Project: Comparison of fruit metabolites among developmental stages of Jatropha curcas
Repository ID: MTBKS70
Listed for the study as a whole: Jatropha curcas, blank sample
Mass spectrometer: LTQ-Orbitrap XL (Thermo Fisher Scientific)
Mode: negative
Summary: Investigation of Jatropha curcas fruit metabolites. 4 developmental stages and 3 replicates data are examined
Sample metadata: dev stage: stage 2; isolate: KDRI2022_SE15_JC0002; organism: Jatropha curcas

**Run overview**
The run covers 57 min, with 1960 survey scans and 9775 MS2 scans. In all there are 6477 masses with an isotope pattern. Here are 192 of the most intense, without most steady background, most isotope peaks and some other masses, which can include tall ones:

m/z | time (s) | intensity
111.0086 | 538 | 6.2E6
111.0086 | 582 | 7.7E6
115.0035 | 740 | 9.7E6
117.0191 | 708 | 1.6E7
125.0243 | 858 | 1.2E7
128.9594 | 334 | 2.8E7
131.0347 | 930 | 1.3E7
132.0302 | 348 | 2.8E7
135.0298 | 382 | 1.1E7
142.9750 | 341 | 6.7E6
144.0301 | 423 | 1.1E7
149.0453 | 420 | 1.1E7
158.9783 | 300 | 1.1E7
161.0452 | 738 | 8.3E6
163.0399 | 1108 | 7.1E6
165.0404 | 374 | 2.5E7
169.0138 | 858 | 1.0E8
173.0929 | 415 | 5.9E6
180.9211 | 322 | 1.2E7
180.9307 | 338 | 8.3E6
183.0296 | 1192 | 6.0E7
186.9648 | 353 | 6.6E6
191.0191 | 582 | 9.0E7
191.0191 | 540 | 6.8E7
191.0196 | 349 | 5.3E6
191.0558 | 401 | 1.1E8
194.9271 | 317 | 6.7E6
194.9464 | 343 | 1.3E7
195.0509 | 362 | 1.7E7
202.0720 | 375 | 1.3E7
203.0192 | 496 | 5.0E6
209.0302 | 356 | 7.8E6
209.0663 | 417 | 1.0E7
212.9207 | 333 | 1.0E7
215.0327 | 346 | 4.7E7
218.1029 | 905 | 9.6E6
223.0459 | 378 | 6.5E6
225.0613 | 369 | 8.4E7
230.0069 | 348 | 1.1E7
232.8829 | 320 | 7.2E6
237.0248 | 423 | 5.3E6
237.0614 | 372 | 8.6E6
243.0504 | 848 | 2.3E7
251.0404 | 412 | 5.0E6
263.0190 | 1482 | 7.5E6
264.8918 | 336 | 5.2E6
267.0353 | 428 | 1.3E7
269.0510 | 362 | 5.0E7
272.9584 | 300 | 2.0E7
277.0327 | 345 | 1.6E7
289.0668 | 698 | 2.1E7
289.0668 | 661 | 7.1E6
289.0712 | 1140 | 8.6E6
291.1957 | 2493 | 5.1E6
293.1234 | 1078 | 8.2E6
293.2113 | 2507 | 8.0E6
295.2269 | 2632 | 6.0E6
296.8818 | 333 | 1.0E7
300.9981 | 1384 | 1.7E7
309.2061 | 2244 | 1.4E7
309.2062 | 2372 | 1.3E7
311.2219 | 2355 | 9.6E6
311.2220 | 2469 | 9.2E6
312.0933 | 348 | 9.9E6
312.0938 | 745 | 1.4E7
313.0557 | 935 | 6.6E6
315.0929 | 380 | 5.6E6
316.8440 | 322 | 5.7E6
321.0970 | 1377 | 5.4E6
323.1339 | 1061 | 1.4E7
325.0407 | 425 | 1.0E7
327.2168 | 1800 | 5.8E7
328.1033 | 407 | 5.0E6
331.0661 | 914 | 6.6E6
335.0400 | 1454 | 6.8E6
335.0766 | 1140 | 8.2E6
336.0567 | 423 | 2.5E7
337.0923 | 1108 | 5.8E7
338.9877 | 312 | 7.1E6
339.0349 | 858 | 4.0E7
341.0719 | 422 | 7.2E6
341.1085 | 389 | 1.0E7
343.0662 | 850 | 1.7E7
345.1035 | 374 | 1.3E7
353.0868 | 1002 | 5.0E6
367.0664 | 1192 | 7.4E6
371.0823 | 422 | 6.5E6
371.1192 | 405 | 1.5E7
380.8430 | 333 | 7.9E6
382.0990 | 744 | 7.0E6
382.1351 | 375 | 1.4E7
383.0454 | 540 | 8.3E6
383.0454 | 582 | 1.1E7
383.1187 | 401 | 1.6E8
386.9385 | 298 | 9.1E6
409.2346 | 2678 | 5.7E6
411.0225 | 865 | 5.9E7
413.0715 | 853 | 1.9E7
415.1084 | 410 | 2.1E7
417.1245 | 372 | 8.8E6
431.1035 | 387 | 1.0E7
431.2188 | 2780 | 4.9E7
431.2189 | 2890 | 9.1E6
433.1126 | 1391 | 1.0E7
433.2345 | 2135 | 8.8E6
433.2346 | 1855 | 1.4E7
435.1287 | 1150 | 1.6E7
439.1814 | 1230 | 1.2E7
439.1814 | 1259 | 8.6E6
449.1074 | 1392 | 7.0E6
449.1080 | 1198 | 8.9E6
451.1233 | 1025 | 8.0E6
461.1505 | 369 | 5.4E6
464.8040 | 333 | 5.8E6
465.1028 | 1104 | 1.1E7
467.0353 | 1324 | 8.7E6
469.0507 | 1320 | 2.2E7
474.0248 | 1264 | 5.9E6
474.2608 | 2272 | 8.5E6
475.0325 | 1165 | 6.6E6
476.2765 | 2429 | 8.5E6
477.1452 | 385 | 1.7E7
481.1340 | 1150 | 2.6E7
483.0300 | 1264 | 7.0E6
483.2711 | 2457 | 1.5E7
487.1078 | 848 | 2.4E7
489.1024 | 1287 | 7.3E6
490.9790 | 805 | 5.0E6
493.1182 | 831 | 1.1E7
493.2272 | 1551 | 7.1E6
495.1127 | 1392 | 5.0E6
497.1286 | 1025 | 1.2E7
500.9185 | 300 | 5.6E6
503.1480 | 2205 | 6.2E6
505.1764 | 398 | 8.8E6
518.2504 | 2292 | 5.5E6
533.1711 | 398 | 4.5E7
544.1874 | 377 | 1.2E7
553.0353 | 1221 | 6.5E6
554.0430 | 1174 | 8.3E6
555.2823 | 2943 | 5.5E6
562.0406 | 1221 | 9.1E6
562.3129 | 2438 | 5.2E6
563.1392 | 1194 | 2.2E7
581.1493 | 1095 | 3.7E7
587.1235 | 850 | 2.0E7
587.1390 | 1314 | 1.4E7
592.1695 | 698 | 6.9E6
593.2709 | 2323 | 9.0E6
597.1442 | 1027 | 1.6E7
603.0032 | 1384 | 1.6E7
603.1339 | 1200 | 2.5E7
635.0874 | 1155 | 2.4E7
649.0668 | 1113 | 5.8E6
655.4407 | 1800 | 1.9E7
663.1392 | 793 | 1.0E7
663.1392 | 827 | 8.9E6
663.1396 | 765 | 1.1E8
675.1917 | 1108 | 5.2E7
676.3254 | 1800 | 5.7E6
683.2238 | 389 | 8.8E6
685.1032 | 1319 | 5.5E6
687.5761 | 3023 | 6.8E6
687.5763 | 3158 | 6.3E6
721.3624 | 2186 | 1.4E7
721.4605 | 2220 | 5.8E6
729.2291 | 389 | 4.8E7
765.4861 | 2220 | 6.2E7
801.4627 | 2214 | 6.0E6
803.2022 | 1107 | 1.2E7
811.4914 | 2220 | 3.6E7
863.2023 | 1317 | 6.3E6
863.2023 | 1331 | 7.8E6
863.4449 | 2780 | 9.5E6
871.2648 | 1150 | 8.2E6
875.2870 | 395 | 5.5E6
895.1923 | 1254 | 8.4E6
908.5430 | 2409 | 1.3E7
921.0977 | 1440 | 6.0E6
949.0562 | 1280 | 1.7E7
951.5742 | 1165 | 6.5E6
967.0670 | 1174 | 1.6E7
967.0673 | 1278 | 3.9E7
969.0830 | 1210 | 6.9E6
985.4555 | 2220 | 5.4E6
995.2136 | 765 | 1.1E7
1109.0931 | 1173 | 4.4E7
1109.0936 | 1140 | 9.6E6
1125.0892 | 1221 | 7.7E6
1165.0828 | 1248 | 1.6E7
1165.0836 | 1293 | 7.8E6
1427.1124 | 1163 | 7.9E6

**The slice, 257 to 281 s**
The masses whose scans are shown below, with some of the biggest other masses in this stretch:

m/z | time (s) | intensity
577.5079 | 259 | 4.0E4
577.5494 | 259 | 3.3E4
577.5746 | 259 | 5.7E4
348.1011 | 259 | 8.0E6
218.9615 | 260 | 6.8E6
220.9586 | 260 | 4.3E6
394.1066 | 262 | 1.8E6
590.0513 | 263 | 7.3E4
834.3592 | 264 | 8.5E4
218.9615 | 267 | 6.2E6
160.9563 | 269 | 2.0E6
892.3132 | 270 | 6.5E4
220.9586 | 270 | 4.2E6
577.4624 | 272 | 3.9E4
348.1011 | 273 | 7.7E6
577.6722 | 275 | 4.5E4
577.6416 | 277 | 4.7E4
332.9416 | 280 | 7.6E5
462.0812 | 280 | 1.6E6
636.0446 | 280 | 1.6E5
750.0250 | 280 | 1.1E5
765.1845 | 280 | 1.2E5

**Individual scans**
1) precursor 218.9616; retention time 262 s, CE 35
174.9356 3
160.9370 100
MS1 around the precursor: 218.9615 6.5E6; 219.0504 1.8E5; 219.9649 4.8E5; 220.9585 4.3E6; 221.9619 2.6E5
Composition C8H5Cl2O3-; not identified further. This scan alone may not settle the call. Some main peaks are unassigned, so the spectrum may be mixed.

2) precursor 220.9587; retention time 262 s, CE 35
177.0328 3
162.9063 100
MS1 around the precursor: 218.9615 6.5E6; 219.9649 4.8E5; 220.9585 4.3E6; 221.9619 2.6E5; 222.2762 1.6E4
Composition C8H5Cl2O3-; not identified further. What was isolated is the M+2 isotope of that ion.

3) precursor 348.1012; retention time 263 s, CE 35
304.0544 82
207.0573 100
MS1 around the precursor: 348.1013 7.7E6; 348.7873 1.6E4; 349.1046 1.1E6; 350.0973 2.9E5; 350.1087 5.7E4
Tentatively Ampicillin, CC1(C)SC2C(NC(=O)C(N)c3ccccc3)C(=O)N2C1C(=O)O or a related isomer (C16H19N3O4S, [M-H]-). This scan alone may not settle the call. (p = 0.56)

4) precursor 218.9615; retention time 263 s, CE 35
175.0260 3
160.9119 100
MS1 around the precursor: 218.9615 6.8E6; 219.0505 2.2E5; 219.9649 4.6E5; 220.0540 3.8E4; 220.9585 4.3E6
Composition C8H5Cl2O3-; not identified further. This scan alone may not settle the call. Some main peaks are unassigned, so the spectrum may be mixed.

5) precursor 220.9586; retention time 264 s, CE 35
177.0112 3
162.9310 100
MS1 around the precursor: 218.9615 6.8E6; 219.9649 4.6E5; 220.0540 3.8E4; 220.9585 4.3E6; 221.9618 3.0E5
Composition C8H5Cl2O3-; not identified further. What was isolated is the M+2 isotope of that ion.

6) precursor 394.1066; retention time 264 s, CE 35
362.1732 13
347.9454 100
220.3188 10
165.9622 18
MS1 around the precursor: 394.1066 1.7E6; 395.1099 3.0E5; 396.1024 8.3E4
Best ion formula, uncertain: C17H20N3O6S-. This ion alone may not settle the call. Some main peaks are unassigned, so the spectrum may be mixed.

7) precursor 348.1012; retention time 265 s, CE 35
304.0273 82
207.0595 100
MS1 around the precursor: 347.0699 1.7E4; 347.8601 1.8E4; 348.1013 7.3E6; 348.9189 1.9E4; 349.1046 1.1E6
Tentatively Ampicillin, CC1(C)SC2C(NC(=O)C(N)c3ccccc3)C(=O)N2C1C(=O)O or a related isomer (C16H19N3O4S, [M-H]-). (p = 0.64).
Possible structures for C16H19N3O4S [M-H]- (probability): Ampicillin, CC1(C)SC2C(NC(=O)C(N)c3ccccc3)C(=O)N2C1C(=O)O: 0.32 | other: 0.68

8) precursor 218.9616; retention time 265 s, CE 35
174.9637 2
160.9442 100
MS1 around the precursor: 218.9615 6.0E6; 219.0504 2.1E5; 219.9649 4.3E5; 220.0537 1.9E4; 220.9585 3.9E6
Best ion formula, uncertain: C8H5Cl2O3-. This scan alone may not settle the call. Some main peaks are unassigned, so the spectrum may be mixed.

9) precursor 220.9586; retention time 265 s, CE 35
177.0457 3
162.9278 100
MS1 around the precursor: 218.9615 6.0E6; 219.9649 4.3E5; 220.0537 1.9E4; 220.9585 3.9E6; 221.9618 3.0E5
Composition C8H5Cl2O3-; not identified further. What was isolated is the M+2 isotope of that ion.

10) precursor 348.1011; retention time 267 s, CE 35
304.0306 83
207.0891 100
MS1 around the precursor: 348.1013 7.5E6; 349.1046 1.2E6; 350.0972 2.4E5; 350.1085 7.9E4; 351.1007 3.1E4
Tentatively Ampicillin, CC1(C)SC2C(NC(=O)C(N)c3ccccc3)C(=O)N2C1C(=O)O or a related isomer (C16H19N3O4S, [M-H]-). This scan alone may not settle the call. (p = 0.56)

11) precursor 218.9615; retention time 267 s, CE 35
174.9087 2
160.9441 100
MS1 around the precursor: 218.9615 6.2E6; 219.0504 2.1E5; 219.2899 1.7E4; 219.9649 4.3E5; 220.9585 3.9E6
Best ion formula, uncertain: C8H5Cl2O3-. This scan alone may not settle the call. Some main peaks are unassigned, so the spectrum may be mixed.

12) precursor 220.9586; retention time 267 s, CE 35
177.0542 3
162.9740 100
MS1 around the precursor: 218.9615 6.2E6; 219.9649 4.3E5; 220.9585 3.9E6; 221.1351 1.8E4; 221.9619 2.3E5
Best ion formula, uncertain: C8H5Cl2O3-. What was isolated is the M+2 isotope of that ion.

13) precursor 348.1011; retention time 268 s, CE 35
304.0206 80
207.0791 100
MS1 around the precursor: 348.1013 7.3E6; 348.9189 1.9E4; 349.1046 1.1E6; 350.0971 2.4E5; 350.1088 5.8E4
Tentatively Ampicillin, CC1(C)SC2C(NC(=O)C(N)c3ccccc3)C(=O)N2C1C(=O)O or a related isomer (C16H19N3O4S, [M-H]-). This scan alone may not settle the call. (p = 0.56)

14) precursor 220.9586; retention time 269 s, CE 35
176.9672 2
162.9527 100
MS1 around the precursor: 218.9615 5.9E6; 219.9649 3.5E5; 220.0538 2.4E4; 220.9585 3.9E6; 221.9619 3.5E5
Composition C8H5Cl2O3-; not identified further. What was isolated is the M+2 isotope of that ion.

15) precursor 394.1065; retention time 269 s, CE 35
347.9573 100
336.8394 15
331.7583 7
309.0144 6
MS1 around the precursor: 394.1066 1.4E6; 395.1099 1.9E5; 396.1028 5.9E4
Best ion formula, uncertain: C17H20N3O6S-. This ion alone may not settle the call. Some main peaks are unassigned, so the spectrum may be mixed.

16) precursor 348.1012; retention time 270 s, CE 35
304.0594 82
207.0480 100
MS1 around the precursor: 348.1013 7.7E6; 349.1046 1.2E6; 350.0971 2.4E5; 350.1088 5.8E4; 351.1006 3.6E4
Tentatively Ampicillin, CC1(C)SC2C(NC(=O)C(N)c3ccccc3)C(=O)N2C1C(=O)O or a related isomer (C16H19N3O4S, [M-H]-). This scan alone may not settle the call. (p = 0.56)

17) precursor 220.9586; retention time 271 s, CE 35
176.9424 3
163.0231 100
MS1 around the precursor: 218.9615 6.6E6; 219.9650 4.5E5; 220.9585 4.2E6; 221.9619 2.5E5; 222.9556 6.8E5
Best ion formula, uncertain: C8H5Cl2O3-. What was isolated is the M+2 isotope of that ion.

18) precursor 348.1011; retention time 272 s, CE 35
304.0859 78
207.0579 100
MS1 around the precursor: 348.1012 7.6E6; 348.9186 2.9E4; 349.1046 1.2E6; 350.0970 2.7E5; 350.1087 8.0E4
Tentatively Ampicillin, CC1(C)SC2C(NC(=O)C(N)c3ccccc3)C(=O)N2C1C(=O)O or a related isomer (C16H19N3O4S, [M-H]-). This scan alone may not settle the call. (p = 0.56)

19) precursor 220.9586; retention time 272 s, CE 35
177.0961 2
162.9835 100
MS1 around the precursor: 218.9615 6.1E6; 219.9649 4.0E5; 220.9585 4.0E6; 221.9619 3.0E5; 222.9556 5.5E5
Best ion formula, uncertain: C8H5Cl2O3-. What was isolated is the M+2 isotope of that ion.

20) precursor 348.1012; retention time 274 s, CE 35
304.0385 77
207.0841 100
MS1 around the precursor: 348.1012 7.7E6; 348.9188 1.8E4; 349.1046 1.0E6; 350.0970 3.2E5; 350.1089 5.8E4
Tentatively Ampicillin, CC1(C)SC2C(NC(=O)C(N)c3ccccc3)C(=O)N2C1C(=O)O or a related isomer (C16H19N3O4S, [M-H]-). This scan alone may not settle the call. (p = 0.56)

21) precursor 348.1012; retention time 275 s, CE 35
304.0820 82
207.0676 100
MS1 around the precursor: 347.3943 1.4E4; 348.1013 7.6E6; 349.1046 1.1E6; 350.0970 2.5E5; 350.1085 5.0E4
Tentatively Ampicillin, CC1(C)SC2C(NC(=O)C(N)c3ccccc3)C(=O)N2C1C(=O)O or a related isomer (C16H19N3O4S, [M-H]-). This scan alone may not settle the call. (p = 0.56)

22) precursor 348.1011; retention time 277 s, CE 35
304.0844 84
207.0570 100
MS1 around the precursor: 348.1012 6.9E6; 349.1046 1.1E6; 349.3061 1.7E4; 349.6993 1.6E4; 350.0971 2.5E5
Tentatively Ampicillin, CC1(C)SC2C(NC(=O)C(N)c3ccccc3)C(=O)N2C1C(=O)O or a related isomer (C16H19N3O4S, [M-H]-). This scan alone may not settle the call. (p = 0.56)

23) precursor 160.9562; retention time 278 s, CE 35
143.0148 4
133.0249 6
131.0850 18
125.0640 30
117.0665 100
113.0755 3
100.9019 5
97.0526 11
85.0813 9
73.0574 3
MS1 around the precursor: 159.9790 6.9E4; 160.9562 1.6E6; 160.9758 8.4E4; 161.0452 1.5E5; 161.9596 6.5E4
Best ion formula, uncertain: C6H3Cl2O-. May be an in-source fragment. Some main peaks are unassigned, so the spectrum may be mixed.

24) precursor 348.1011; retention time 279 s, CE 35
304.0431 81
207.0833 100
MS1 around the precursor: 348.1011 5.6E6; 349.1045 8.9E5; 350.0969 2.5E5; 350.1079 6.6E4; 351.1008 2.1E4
Tentatively Ampicillin, CC1(C)SC2C(NC(=O)C(N)c3ccccc3)C(=O)N2C1C(=O)O or a related isomer (C16H19N3O4S, [M-H]-). This scan alone may not settle the call. (p = 0.56)

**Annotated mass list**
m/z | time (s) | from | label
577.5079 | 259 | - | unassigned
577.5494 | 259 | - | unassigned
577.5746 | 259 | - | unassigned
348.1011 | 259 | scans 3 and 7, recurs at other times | tentatively Ampicillin or an isomer, C16H19N3O4S [M-H]- (perhaps background, or a peak's tail)
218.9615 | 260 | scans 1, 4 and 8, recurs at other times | probably C8H5Cl2O3- (the spectrum may be mixed) (perhaps background, or a peak's tail)
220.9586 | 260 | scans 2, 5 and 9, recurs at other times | perhaps an isotope peak of C8H5Cl2O3- (perhaps background, or a peak's tail)
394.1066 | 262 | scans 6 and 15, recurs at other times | tentatively C17H20N3O6S- (the spectrum may be mixed) (perhaps background, or a peak's tail)
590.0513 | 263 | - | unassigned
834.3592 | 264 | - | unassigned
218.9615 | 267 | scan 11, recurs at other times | tentatively C8H5Cl2O3- (the spectrum may be mixed) (perhaps background, or a peak's tail)
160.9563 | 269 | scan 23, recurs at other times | tentatively C6H3Cl2O- (the spectrum may be mixed) (perhaps background, or a peak's tail)
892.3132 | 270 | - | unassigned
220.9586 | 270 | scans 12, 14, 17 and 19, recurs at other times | perhaps an isotope peak of C8H5Cl2O3- (perhaps background, or a peak's tail)
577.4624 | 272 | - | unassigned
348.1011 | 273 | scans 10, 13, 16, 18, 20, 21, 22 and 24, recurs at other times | tentatively Ampicillin or an isomer, C16H19N3O4S [M-H]- (perhaps background, or a peak's tail)
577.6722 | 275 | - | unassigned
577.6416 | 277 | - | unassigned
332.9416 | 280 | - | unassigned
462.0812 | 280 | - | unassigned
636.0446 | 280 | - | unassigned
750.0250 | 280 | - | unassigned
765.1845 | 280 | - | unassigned